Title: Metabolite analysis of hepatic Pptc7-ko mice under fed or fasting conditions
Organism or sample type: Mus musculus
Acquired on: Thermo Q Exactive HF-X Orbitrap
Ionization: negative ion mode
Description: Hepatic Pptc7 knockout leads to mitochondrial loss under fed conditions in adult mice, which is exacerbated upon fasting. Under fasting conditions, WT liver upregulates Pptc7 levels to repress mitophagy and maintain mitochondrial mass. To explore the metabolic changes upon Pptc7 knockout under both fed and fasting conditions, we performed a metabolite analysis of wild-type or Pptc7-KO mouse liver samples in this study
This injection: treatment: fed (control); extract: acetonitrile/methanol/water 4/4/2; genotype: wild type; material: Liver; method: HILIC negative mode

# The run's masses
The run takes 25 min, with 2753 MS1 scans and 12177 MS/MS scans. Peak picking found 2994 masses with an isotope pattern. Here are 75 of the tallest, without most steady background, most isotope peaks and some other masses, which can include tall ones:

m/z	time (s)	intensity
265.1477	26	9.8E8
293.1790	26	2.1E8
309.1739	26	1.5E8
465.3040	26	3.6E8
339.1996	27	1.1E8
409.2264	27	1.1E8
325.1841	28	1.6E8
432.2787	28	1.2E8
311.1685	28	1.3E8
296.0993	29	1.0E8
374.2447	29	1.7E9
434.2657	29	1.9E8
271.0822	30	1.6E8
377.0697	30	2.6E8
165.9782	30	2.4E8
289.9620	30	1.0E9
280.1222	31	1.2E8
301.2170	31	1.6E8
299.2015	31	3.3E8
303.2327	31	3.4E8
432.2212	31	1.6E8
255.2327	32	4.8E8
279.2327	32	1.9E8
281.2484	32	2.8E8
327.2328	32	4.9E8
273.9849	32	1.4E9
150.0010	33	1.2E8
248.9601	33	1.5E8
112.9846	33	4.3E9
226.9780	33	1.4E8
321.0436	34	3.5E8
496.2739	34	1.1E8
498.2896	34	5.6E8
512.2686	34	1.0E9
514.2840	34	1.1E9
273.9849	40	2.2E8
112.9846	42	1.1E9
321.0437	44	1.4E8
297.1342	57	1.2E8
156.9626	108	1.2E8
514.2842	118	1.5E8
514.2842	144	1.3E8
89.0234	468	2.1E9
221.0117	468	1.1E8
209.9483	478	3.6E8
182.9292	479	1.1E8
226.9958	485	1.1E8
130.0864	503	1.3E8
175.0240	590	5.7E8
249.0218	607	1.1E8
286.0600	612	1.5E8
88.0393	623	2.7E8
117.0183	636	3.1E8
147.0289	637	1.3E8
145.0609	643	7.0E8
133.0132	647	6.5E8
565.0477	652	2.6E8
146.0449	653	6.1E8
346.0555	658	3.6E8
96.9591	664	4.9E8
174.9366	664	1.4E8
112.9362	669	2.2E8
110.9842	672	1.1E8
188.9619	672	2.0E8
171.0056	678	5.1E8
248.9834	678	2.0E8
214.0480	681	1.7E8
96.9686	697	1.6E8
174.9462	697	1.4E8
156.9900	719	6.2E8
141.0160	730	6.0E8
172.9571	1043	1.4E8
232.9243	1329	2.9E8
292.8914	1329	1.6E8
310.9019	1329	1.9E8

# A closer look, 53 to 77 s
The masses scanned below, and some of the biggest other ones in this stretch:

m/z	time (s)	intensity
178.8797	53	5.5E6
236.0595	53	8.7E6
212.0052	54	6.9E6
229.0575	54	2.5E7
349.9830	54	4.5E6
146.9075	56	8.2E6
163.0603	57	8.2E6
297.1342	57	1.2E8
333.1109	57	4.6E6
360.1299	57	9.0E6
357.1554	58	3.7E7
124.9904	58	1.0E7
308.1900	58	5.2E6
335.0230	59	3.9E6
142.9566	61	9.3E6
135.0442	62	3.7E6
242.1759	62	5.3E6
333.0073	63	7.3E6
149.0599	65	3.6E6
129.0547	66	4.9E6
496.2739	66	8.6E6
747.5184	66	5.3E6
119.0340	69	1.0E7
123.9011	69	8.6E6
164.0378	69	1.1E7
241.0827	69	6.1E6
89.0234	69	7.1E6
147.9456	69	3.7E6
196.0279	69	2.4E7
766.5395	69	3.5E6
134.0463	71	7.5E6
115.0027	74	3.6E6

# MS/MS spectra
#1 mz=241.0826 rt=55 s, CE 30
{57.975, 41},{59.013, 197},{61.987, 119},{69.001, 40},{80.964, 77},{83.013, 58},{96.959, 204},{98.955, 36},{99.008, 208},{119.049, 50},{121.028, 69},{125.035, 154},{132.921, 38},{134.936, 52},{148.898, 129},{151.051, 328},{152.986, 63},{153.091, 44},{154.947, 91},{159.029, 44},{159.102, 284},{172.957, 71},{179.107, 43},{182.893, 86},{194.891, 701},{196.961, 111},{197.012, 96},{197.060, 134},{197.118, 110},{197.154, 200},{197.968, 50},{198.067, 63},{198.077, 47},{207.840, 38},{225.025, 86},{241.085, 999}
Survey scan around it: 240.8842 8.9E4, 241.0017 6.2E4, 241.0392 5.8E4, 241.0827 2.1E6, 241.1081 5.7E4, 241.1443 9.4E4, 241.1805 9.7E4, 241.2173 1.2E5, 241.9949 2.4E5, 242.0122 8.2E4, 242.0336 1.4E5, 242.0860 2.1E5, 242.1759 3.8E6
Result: Composition C10H13N2O5-; not identified further.

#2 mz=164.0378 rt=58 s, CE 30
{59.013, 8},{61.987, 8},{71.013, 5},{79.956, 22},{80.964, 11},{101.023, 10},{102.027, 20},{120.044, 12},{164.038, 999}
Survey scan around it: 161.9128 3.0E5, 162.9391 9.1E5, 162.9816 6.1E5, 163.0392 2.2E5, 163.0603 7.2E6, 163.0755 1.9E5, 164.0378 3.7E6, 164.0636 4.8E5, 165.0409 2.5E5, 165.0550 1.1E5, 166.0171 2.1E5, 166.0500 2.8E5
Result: Tentative composition C5H10NO3S-.
Peak assignments:
164.038 C5H10NO3S- (precursor)
101.023 C4H5O3- (loss of CH5NS)
80.964 HO3S- (loss of C5H9N)
71.013 C3H3O2- (loss of C2H7NOS)
59.013 C2H3O2-

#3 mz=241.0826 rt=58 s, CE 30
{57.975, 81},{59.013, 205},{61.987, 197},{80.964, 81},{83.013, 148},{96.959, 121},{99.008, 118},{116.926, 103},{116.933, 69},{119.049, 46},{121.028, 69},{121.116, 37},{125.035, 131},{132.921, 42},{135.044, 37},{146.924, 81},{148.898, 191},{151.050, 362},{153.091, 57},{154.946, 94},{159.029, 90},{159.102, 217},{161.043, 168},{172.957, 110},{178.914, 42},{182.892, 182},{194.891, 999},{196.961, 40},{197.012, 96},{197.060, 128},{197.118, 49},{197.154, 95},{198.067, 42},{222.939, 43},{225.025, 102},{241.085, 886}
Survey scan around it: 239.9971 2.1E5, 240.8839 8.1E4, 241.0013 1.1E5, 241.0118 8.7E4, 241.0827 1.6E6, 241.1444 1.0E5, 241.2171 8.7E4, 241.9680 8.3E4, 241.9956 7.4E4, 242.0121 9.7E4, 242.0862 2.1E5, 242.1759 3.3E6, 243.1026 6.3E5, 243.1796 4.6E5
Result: Composition C10H13N2O5-; not identified further.

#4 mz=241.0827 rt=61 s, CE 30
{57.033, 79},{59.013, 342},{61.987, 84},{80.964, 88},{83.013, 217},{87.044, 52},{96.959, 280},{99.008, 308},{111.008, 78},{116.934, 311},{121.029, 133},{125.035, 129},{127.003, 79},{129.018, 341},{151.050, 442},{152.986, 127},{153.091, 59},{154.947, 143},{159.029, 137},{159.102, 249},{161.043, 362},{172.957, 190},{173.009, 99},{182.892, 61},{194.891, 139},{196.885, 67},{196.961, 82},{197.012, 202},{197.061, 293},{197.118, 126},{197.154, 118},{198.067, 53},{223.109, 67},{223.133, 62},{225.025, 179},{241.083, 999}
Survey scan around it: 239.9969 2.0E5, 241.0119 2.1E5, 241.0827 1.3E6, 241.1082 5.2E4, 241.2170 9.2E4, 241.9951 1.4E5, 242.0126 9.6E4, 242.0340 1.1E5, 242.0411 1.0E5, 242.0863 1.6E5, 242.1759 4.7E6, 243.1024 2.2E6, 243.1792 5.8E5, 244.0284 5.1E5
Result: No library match. No formula scored well.

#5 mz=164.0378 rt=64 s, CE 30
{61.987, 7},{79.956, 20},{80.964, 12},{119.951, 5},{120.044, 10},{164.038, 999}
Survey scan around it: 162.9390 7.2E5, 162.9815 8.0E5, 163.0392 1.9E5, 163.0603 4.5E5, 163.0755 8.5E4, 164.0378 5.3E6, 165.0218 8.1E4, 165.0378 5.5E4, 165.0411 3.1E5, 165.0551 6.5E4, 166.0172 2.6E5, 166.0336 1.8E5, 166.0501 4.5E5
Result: Tentative composition C5H10NO3S-.
Peak assignments:
164.038 C5H10NO3S- (precursor)
80.964 HO3S- (loss of C5H9N)

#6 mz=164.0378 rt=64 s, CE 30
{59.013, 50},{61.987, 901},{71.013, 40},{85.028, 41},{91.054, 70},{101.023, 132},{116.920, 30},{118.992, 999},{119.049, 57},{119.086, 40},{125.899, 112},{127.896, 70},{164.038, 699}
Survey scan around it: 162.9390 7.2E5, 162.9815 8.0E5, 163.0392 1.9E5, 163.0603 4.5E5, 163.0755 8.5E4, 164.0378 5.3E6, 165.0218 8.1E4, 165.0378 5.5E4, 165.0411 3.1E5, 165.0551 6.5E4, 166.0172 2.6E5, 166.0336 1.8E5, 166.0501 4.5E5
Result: Tentative composition C5H10NO3S-. This scan alone may not settle the call.

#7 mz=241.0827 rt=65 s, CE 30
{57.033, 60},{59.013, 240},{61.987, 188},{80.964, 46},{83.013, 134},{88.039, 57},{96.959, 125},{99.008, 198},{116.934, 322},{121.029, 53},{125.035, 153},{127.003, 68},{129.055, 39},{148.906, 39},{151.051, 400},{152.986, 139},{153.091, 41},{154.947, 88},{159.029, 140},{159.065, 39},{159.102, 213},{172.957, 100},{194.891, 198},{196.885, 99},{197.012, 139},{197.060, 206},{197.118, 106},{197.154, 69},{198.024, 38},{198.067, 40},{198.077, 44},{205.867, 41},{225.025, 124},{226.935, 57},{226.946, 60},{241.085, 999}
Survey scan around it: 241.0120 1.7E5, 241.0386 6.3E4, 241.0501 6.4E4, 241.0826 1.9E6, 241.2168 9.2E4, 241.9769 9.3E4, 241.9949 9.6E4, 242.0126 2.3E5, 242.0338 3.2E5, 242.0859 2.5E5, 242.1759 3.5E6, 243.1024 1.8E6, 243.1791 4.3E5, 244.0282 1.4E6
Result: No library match. No formula scored well.

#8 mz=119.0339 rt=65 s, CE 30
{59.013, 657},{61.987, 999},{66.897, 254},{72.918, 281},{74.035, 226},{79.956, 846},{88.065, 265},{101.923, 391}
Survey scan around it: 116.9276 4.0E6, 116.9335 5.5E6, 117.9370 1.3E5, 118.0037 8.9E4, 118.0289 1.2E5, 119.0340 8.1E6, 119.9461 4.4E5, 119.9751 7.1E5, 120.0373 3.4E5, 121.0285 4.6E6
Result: The ion at 59.013 would be the monomer if this is a proton-bound dimer. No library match. No formula scored well. Mass differences fit C2H4O2 to 59.013.

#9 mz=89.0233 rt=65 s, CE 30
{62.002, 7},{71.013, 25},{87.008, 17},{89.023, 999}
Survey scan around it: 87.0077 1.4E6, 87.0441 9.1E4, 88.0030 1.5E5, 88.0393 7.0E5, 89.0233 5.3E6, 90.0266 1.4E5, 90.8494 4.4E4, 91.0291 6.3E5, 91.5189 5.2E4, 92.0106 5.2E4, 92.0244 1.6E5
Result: Ion C3H5O3-, likely [M-H]- of C3H6O3; structure open.
Ranked candidates for C3H6O3 [M-H]-:
Dihydroxyacetone, O=C(CO)CO, p=18%
Lactic acid, CC(O)C(=O)O, p=7%
1,1-dihydroxypropan-2-one, CC(=O)C(O)O, p=5%
Glyceraldehyde, O=CC(O)CO, p=4%
something else, p=66%
Peak assignments:
89.023 C3H5O3- (precursor)
71.013 C3H3O2- (loss of H2O)

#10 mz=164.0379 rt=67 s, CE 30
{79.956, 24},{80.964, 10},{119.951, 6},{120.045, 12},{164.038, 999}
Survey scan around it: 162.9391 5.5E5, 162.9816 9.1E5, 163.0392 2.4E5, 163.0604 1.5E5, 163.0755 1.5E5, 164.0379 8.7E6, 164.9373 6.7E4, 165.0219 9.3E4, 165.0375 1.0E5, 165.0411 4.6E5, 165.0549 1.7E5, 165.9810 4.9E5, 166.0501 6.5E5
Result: Ion C5H10NO3S-, likely [M-H]- of C5H11NO3S; structure open.
Ranked candidates for C5H11NO3S [M-H]-:
Methionine sulfoxide, C[S+]([O-])CCC(N)C(=O)O, p=14%
something else, p=86%
Peak assignments:
164.038 C5H10NO3S- (precursor)
80.964 HO3S- (loss of C5H9N)

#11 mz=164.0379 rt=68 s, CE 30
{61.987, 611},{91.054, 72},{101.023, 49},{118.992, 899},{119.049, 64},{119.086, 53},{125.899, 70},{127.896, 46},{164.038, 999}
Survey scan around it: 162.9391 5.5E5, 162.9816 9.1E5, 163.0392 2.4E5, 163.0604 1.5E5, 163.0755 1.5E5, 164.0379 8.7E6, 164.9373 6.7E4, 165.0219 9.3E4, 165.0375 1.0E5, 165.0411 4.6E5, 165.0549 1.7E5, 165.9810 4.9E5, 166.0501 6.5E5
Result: Tentative composition C5H10NO3S-. This scan alone may not settle the call.

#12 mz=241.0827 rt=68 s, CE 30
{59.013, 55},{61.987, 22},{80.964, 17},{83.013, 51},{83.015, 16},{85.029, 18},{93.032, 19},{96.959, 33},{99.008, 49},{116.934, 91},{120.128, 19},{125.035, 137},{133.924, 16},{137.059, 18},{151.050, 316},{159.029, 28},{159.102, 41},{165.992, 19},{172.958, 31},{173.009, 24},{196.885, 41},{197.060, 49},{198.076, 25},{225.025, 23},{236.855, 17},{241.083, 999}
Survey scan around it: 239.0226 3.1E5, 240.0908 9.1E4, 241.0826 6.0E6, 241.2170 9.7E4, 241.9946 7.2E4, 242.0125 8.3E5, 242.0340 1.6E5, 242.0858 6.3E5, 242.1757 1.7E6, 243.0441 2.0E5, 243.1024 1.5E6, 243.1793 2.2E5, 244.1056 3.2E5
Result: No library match. Candidate ion formulas, none certain: C10H13N2O5-, score 0.75. Top candidate: [M-H]- of C10H14N2O5. If C10H13N2O5-: assigned product ions: 198.076 C9H12NO4-, 159.029 C6H7O5-, 151.050 C7H7N2O2-, 137.059 C8H9O2-, 125.035 C5H5N2O2-, 99.008 C4H3O3-, 85.029 C4H5O2-, 83.013 C4H3O2-, 59.013 C2H3O2-.

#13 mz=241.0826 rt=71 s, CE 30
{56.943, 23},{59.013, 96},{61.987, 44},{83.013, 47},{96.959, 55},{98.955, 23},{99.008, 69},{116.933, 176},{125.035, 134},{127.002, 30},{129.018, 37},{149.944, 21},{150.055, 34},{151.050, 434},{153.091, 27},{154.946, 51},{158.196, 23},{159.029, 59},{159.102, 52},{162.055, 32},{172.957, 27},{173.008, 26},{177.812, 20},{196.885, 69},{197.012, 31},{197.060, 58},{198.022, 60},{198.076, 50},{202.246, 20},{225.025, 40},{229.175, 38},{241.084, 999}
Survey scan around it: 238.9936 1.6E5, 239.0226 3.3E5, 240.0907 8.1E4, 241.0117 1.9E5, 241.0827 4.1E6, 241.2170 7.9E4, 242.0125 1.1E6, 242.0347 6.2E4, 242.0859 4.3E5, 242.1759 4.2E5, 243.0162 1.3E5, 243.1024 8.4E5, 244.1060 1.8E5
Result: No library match. No formula scored well. Mass differences fit HNCO to 198.076.

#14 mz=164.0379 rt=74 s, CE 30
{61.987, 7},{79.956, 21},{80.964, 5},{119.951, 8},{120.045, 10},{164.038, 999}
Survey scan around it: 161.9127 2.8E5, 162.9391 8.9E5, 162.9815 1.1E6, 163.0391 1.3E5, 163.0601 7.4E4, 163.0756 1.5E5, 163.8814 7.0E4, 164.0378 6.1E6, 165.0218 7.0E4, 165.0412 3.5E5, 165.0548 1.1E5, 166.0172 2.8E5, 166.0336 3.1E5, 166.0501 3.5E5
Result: Tentative composition C5H10NO3S-.
Peak assignments:
164.038 C5H10NO3S- (precursor)
80.964 HO3S- (loss of C5H9N)

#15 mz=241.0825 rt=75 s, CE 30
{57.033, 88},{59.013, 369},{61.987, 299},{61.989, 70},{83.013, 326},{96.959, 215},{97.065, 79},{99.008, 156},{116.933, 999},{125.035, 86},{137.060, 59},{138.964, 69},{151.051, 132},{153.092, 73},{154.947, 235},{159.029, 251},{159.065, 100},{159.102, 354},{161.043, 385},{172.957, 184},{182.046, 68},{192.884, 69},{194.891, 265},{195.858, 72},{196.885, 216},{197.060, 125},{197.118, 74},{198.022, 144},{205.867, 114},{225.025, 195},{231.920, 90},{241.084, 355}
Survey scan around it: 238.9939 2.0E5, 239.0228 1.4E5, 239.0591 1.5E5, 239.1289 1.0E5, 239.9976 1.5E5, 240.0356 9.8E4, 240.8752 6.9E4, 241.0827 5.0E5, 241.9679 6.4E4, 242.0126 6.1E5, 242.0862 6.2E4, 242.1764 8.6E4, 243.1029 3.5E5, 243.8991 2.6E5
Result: Composition C10H13N2O5-; not identified further.

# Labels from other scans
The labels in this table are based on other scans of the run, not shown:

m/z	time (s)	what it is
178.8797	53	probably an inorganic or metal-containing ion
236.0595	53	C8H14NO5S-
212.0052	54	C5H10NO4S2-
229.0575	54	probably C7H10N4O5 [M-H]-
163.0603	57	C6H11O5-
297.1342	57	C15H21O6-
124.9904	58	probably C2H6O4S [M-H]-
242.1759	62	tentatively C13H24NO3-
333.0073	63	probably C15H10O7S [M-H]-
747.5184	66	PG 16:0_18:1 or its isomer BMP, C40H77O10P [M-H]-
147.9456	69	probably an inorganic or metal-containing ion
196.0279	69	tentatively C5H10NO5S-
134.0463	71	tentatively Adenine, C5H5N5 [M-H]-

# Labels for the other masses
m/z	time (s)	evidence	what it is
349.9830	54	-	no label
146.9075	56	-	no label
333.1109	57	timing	probably [M+Cl]- of the molecule that gives 297.1342 (C15H22O6)
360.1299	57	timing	probably [M+NO3]- of the molecule that gives 297.1342 (C15H22O6)
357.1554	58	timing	probably [M+CH3COO]- of the molecule that gives 297.1342 (C15H22O6)
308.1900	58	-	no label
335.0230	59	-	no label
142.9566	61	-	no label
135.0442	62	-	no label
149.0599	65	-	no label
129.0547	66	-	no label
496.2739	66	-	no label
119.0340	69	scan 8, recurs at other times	no label (perhaps background, or a peak's tail)
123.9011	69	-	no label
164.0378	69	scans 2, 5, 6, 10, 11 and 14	probably C5H11NO3S [M-H]-
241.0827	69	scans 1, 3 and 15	probably C10H13N2O5-
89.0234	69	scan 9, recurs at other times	probably C3H6O3 [M-H]- (perhaps background, or a peak's tail)
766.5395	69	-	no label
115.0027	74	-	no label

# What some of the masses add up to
- At 57 s, 4 masses probably come from one molecule, C15H22O6: 297.1342 [M-H]-, 357.1554 [M+CH3COO]-, 333.1109 [M+Cl]- and 360.1299 [M+NO3]-.